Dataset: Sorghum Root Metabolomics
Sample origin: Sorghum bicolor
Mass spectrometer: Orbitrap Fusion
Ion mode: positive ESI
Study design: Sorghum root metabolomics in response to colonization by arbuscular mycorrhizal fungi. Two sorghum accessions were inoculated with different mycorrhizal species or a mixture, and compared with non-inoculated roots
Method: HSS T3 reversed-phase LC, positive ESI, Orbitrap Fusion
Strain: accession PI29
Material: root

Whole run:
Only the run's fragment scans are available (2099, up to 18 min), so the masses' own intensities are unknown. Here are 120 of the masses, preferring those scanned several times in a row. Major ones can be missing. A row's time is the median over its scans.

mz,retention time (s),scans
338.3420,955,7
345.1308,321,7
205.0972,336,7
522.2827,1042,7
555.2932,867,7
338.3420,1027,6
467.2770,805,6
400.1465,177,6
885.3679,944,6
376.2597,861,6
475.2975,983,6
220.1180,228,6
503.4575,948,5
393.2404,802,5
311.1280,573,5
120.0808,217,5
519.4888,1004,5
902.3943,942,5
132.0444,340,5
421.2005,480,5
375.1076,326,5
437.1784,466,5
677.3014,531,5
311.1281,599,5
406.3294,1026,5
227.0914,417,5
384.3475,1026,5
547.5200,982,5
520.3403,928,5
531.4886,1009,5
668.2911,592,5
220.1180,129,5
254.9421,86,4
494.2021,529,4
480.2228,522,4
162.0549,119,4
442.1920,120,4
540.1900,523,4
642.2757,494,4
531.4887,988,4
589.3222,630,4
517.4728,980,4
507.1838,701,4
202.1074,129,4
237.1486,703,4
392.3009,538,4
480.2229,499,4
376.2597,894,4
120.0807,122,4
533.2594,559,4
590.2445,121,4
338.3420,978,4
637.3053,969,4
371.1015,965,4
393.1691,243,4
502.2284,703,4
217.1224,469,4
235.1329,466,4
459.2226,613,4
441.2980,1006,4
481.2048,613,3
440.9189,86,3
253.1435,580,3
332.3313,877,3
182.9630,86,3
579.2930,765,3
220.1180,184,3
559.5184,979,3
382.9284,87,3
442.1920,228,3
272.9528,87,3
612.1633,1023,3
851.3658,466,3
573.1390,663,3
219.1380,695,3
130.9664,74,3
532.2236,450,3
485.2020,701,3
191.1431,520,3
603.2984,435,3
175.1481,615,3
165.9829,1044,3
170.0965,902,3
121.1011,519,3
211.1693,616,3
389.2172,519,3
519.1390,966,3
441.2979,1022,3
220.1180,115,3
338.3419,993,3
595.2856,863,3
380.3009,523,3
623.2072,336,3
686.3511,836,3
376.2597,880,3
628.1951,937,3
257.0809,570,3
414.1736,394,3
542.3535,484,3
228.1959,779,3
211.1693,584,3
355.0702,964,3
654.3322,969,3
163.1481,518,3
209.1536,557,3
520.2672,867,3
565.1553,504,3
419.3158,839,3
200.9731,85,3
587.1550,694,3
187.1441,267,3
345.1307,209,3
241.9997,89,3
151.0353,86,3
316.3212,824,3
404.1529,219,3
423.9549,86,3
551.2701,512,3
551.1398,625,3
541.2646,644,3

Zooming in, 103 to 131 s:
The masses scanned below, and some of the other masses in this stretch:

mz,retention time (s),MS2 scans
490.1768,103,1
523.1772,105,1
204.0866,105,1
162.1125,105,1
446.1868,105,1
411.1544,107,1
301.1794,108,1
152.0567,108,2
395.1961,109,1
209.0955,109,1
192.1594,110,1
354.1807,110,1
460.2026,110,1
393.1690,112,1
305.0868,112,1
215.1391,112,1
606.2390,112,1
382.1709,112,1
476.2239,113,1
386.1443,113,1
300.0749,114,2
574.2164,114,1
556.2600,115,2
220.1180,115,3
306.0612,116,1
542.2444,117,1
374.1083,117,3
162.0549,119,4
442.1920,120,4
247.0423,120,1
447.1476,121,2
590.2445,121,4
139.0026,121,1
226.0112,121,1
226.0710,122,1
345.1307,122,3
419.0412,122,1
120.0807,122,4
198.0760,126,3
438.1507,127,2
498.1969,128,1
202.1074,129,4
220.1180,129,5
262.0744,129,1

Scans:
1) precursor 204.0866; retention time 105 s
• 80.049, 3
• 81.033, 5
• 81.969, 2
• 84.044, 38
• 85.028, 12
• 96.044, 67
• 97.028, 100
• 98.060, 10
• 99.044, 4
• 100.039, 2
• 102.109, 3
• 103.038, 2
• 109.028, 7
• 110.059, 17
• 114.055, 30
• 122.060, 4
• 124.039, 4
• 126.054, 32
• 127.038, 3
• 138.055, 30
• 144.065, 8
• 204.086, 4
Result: The ion is C8H14NO5+. Likely class: Organooxygen compounds.
Peak formulas, by exact mass:
- 81.033 C5H5O+ (loss of C3H9NO4)
- 84.044 C4H6NO+ (loss of C4H8O4)
- 85.028 C4H5O2+ (loss of C4H9NO3)
- 96.044 C5H6NO+ (loss of C3H8O4)
- 97.028 C5H5O2+ (loss of C3H9NO3)
- 98.060 C5H8NO+ (loss of C3H6O4)
- 99.044 C5H7O2+ (loss of C3H7NO3)
- 109.028 C6H5O2+
- 110.059 C6H8NO+ (loss of C2H6O4)
- 114.055 C5H8NO2+ (loss of C3H6O3)
- 126.054 C6H8NO2+ (loss of C2H6O3)
- 138.055 C7H8NO2+
- 144.065 C6H10NO3+ (loss of C2H4O2)
- 204.086 C8H14NO5+ (precursor)

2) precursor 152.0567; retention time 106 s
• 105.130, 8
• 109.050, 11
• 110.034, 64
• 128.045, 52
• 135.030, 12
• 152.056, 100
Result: The ion is C5H6N5O+.
Peak formulas, by exact mass:
- 109.050 C4H5N4+ (loss of HNCO)
- 110.034 C4H4N3O+ (loss of CH2N2)
- 135.030 C5H3N4O+ (loss of NH3)
- 152.056 C5H6N5O+ (precursor)

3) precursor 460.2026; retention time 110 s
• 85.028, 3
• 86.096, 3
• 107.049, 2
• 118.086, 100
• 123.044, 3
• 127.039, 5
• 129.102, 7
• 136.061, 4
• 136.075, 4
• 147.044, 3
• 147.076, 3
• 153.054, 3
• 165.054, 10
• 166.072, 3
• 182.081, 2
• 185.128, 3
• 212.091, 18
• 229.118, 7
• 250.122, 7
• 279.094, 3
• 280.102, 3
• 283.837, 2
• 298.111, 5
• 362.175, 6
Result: The ion is C17H34NO13+. This ion alone may not settle the call.
Peak formulas, by exact mass:
- 118.086 C5H12NO2+
- 127.039 C6H7O3+
- 165.054 C9H9O3+
- 212.091 C10H14NO4+

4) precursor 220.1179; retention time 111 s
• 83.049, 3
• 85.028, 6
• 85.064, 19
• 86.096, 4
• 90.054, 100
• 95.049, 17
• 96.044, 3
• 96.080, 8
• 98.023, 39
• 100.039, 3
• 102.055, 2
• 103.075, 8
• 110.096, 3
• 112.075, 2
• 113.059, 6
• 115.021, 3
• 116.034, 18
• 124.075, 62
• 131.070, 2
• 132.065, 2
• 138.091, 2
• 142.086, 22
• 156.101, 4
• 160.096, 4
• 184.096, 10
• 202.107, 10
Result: C9H17NO5, [M+H]+: pantothenic acid or an isomer (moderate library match). CC(C)(CO)C(O)C(=O)NCCC(=O)O. (Organooxygen compounds).
Peak formulas, by exact mass:
- 85.064 C5H9O+ (loss of C4H9NO4)
- 90.054 C3H8NO2+ (loss of C6H10O3)
- 95.049 C6H7O+
- 98.023 C4H4NO2+
- 116.034 C4H6NO3+ (loss of C5H12O2)
- 124.075 C7H10NO+
- 142.086 C7H12NO2+ (loss of C2H6O3)
- 184.096 C9H14NO3+ (loss of 2 H2O)
- 202.107 C9H16NO4+ (loss of H2O)

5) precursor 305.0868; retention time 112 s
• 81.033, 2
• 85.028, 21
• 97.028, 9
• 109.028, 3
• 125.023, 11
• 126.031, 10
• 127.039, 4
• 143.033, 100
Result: C12H17O9+; most likely C12H16O9 as [M+H]+. No structure assigned.
Peak formulas, by exact mass:
- 85.028 C4H5O2+
- 97.028 C5H5O2+
- 125.023 C6H5O3+ (loss of C6H12O6)
- 143.033 C6H7O4+ (loss of C6H10O5)
Structure candidates for C12H16O9 [M+H]+, most likely first:
- O=c1cc(COC2OC(CO)C(O)C(O)C2O)occ1O: 45%
- O=c1cc(CO)occ1OC1OC(CO)C(O)C(O)C1O: 4%
- none of these: 51%

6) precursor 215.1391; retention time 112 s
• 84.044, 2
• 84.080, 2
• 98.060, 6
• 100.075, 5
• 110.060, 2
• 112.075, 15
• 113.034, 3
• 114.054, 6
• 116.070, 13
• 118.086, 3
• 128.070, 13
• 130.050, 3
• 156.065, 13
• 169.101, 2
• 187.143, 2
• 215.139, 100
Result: The ion is C10H19N2O3+. Likely class: Carboxylic acids and derivatives.
Peak formulas, by exact mass:
- 84.044 C4H6NO+ (loss of C6H13NO2)
- 84.080 C5H10N+ (loss of C5H9NO3)
- 98.060 C5H8NO+ (loss of C5H11NO2)
- 100.075 C5H10NO+ (loss of C5H9NO2)
- 110.060 C6H8NO+ (loss of C4H11NO2)
- 112.075 C6H10NO+ (loss of C4H9NO2)
- 113.034 C4H5N2O2+ (loss of C6H14O)
- 114.054 C5H8NO2+ (loss of C5H11NO)
- 116.070 C5H10NO2+ (loss of C5H9NO)
- 118.086 C5H12NO2+ (loss of C5H7NO)
- 128.070 C6H10NO2+ (loss of C4H9NO)
- 130.050 C5H8NO3+ (loss of C5H11N)
- 156.065 C7H10NO3+ (loss of C3H9N)
- 187.143 C9H19N2O2+ (loss of CO)
- 215.139 C10H19N2O3+ (precursor)

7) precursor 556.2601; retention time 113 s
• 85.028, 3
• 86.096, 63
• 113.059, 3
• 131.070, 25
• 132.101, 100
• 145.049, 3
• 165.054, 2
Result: Best ion formula, uncertain: C23H42NO14+.
Peak formulas, by exact mass:
- 86.096 C5H12N+
- 131.070 C6H11O3+
- 132.101 C6H14NO2+

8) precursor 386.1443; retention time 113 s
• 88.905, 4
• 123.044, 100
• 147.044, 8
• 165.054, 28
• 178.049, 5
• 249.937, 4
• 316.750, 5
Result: The ion is C17H24NO9+.
Peak formulas, by exact mass:
- 123.044 C7H7O2+
- 147.044 C9H7O2+
- 165.054 C9H9O3+
- 178.049 C9H8NO3+

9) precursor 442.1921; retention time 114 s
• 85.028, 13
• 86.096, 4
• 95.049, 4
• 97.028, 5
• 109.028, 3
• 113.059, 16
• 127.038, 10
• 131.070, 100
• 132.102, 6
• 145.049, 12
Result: The ion is C17H32NO12+.
Peak formulas, by exact mass:
- 85.028 C4H5O2+
- 97.028 C5H5O2+
- 113.059 C6H9O2+
- 127.038 C6H7O3+
- 131.070 C6H11O3+
- 145.049 C6H9O4+

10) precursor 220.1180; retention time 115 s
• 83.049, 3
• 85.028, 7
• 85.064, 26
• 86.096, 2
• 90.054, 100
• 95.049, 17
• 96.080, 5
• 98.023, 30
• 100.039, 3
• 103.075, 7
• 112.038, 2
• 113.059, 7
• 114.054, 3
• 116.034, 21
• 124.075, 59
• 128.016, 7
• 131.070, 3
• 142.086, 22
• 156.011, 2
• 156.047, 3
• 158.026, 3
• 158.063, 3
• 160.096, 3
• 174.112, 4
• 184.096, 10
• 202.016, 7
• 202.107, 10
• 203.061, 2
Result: C9H17NO5, [M+H]+: pantothenic acid or an isomer (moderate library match). C(=O)(O)CCNC(=O)C(O)C(C)(C)CO. (Organooxygen compounds).
Peak formulas, by exact mass:
- 85.064 C5H9O+ (loss of C4H9NO4)
- 90.054 C3H8NO2+ (loss of C6H10O3)
- 95.049 C6H7O+
- 98.023 C4H4NO2+
- 116.034 C4H6NO3+ (loss of C5H12O2)
- 124.075 C7H10NO+
- 142.086 C7H12NO2+ (loss of C2H6O3)
- 184.096 C9H14NO3+ (loss of 2 H2O)
- 202.107 C9H16NO4+ (loss of H2O)

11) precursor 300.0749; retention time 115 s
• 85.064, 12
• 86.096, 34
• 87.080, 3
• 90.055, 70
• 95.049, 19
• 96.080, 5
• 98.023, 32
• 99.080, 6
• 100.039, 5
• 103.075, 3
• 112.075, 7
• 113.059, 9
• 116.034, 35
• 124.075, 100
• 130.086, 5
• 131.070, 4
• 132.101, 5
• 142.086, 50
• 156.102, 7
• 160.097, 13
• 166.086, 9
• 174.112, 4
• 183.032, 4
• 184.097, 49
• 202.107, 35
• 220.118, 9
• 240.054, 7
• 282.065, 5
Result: C9H18NO8S+; most likely C9H17NO8S as [M+H]+. No structure assigned.
Peak formulas, by exact mass:
- 85.064 C5H9O+
- 86.096 C5H12N+
- 90.055 C3H8NO2+
- 95.049 C6H7O+
- 96.080 C6H10N+
- 98.023 C4H4NO2+
- 99.080 C6H11O+
- 100.039 C4H6NO2+
- 112.075 C6H10NO+ (loss of C3H8O7S)
- 113.059 C6H9O2+ (loss of C3H9NO6S)
- 116.034 C4H6NO3+ (loss of C5H12O5S)
- 124.075 C7H10NO+
- 130.086 C6H12NO2+ (loss of C3H6O6S)
- 131.070 C6H11O3+ (loss of C3H7NO5S)
- 132.101 C6H14NO2+ (loss of C3H4O6S)
- 142.086 C7H12NO2+ (loss of C2H6O6S)
- 156.102 C8H14NO2+ (loss of CH4O6S)
- 160.097 C7H14NO3+ (loss of C2H4O5S)
- 183.032 C5H11O5S+ (loss of C4H7NO3)
- 202.107 C9H16NO4+ (loss of H2O4S)
- 220.118 C9H18NO5+ (loss of SO3)
Structure candidates for C9H17NO8S [M+H]+, most likely first:
- CC(C)(COS(=O)(=O)O)C(O)C(=O)NCCC(=O)O (in silico): 14%
- CC(C)(CO)C(OS(=O)(=O)O)C(=O)NCCC(=O)O (in silico): 4%
- CC(C)(CO)C(O)C(=O)NCCC(=O)OS(=O)(=O)O: 3%
- none of these: 79%

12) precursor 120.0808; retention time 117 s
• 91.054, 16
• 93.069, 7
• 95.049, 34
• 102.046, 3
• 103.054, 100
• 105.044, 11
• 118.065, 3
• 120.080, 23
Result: The ion is C8H10N+.
Peak formulas, by exact mass:
- 91.054 C7H7+ (loss of CH3N)
- 93.069 C7H9+ (loss of HCN)
- 103.054 C8H7+ (loss of NH3)
- 120.080 C8H10N+ (precursor)

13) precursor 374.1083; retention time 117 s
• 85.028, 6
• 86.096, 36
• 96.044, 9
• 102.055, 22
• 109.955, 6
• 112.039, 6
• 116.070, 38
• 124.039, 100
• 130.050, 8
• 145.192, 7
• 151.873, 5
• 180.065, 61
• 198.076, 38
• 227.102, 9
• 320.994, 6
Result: The ion is C15H20NO10+. Likely class: Organooxygen compounds.
Peak formulas, by exact mass:
- 85.028 C4H5O2+
- 86.096 C5H12N+
- 96.044 C5H6NO+
- 102.055 C4H8NO2+
- 112.039 C5H6NO2+
- 116.070 C5H10NO2+
- 124.039 C6H6NO2+
- 130.050 C5H8NO3+
- 180.065 C9H10NO3+ (loss of C6H10O7)
- 198.076 C9H12NO4+ (loss of C6H8O6)

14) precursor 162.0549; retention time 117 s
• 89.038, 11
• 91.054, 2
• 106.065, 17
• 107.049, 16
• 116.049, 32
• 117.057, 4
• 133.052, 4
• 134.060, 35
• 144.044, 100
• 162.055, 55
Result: C9H8NO2+; most likely C9H7NO2 as [M+H]+. No structure assigned. Likely class: Quinolines and derivatives.
Peak formulas, by exact mass:
- 89.038 C7H5+ (loss of C2H3NO2)
- 106.065 C7H8N+ (loss of C2O2)
- 107.049 C7H7O+ (loss of C2HNO)
- 116.049 C8H6N+ (loss of CH2O2)
- 134.060 C8H8NO+ (loss of CO)
- 144.044 C9H6NO+ (loss of H2O)
- 162.055 C9H8NO2+ (precursor)
Structure candidates for C9H7NO2 [M+H]+, most likely first:
- Quinoline-4,8-diol, Oc1ccnc2c(O)cccc12: 6%
- quinoline-2,6-diol, Oc1ccc2nc(O)ccc2c1: 5%
- 1,5-isoquinolinediol, O=c1[nH]ccc2c(O)cccc12: 4%
- 4,6-Dihydroxyquinoline, O=c1cc[nH]c2ccc(O)cc12: 4%
- none of these: 81%

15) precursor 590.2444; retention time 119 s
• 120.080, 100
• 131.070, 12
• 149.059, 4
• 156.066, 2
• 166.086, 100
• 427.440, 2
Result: The ion is C26H40NO14+. Likely class: Carboxylic acids and derivatives.
Peak formulas, by exact mass:
- 120.080 C8H10N+
- 131.070 C6H11O3+
- 149.059 C9H9O2+
- 166.086 C9H12NO2+

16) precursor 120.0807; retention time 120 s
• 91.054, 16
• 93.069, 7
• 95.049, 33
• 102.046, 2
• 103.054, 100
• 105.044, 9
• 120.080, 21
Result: The ion is C8H10N+. Possibly formed in the source.
Peak formulas, by exact mass:
- 91.054 C7H7+ (loss of CH3N)
- 93.069 C7H9+ (loss of HCN)
- 103.054 C8H7+ (loss of NH3)
- 120.080 C8H10N+ (precursor)

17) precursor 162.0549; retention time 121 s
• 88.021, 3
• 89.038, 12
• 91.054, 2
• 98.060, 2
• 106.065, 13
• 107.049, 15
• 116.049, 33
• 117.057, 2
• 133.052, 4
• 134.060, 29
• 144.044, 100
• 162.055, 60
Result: The ion is C9H8NO2+.
Peak formulas, by exact mass:
- 89.038 C7H5+ (loss of C2H3NO2)
- 106.065 C7H8N+ (loss of C2O2)
- 107.049 C7H7O+ (loss of C2HNO)
- 116.049 C8H6N+ (loss of CH2O2)
- 134.060 C8H8NO+ (loss of CO)
- 144.044 C9H6NO+ (loss of H2O)
- 162.055 C9H8NO2+ (precursor)

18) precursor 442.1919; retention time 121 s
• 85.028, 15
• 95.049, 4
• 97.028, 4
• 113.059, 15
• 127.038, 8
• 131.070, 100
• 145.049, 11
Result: C17H32NO12+; most likely C17H28O12 as [M+NH4]+. No structure assigned.
Peak formulas, by exact mass:
- 85.028 C4H5O2+
- 97.028 C5H5O2+
- 113.059 C6H9O2+
- 127.038 C6H7O3+
- 131.070 C6H11O3+
- 145.049 C6H9O4+

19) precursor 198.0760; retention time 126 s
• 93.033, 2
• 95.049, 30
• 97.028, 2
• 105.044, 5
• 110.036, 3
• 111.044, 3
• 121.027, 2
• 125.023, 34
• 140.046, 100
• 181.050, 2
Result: The ion is C9H12NO4+. Likely class: Phenols.
Peak formulas, by exact mass:
- 95.049 C6H7O+ (loss of C3H5NO3)
- 125.023 C6H5O3+ (loss of C3H7NO)
- 140.046 C7H8O3+•

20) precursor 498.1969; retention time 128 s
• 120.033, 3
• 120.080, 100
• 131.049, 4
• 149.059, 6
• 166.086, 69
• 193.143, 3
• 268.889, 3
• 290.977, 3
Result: The ion is C23H32NO11+.
Peak formulas, by exact mass:
- 120.080 C8H10N+
- 131.049 C9H7O+
- 149.059 C9H9O2+
- 166.086 C9H12NO2+

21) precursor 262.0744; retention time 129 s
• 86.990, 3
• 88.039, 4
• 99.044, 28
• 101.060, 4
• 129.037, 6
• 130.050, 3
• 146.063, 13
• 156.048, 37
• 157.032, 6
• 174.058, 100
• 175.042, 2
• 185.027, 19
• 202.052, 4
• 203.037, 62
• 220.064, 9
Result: C10H16NO5S+; most likely C10H15NO5S as [M+H]+. No structure assigned. Likely class: Carboxylic acids and derivatives.
Peak formulas, by exact mass:
- 99.044 C5H7O2+ (loss of C5H9NO3S)
- 129.037 C6H9OS+ (loss of C4H7NO4)
- 146.063 C6H12NOS+ (loss of C4H4O4)
- 156.048 C7H10NOS+ (loss of C3H6O4)
- 157.032 C7H9O2S+ (loss of C3H7NO3)
- 174.058 C7H12NO2S+ (loss of C3H4O3)
- 185.027 C8H9O3S+ (loss of C2H7NO2)
- 203.037 C8H11O4S+ (loss of C2H5NO)
- 220.064 C8H14NO4S+ (loss of C2H2O)

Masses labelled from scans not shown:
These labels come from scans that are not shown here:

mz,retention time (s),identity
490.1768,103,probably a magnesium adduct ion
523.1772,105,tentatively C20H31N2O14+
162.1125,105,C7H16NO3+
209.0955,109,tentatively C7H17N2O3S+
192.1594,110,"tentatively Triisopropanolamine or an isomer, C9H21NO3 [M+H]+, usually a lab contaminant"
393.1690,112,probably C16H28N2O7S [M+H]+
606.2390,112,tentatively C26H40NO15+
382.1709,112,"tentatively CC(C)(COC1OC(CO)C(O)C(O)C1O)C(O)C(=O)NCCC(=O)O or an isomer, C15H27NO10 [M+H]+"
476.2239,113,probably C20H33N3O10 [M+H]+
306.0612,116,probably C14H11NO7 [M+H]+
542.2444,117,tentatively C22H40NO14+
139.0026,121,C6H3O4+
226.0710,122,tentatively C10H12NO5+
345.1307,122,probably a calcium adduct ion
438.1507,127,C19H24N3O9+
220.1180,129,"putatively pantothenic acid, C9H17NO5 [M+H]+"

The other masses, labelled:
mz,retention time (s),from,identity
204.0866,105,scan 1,C8H14NO5+
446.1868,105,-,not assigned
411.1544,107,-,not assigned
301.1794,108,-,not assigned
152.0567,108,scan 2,C5H6N5O+
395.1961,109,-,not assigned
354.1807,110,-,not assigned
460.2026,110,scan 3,probably C17H34NO13+
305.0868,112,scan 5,probably C12H16O9 [M+H]+
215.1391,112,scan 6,C10H19N2O3+
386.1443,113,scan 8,C17H24NO9+
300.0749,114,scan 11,probably C9H17NO8S [M+H]+
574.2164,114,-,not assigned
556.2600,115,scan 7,tentatively C23H42NO14+
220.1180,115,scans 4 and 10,"tentatively pantothenic acid or an isomer, C9H17NO5 [M+H]+"
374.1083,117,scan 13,C15H20NO10+
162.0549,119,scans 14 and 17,probably C9H7NO2 [M+H]+
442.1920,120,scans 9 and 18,probably C17H28O12 [M+NH4]+
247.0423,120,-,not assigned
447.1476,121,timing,probably [M+Na]+ of the molecule that gives 442.1920 (C17H28O12)
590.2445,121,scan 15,C26H40NO14+
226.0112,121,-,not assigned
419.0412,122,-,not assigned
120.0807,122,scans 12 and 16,C8H10N+
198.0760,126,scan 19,C9H12NO4+
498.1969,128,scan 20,C23H32NO11+
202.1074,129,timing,probably [M+H-H2O]+ of the molecule that gives 220.1180 (putatively pantothenic acid)
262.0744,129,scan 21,probably C10H15NO5S [M+H]+

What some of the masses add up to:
- At 120 s, 2 masses probably come from one molecule, C17H28O12: 442.1920 [M+NH4]+ and 447.1476 [M+Na]+.
- At 129 s, 2 masses probably come from one molecule, putatively pantothenic acid (C9H17NO5): 220.1180 [M+H]+ and 202.1074 [M+H-H2O]+.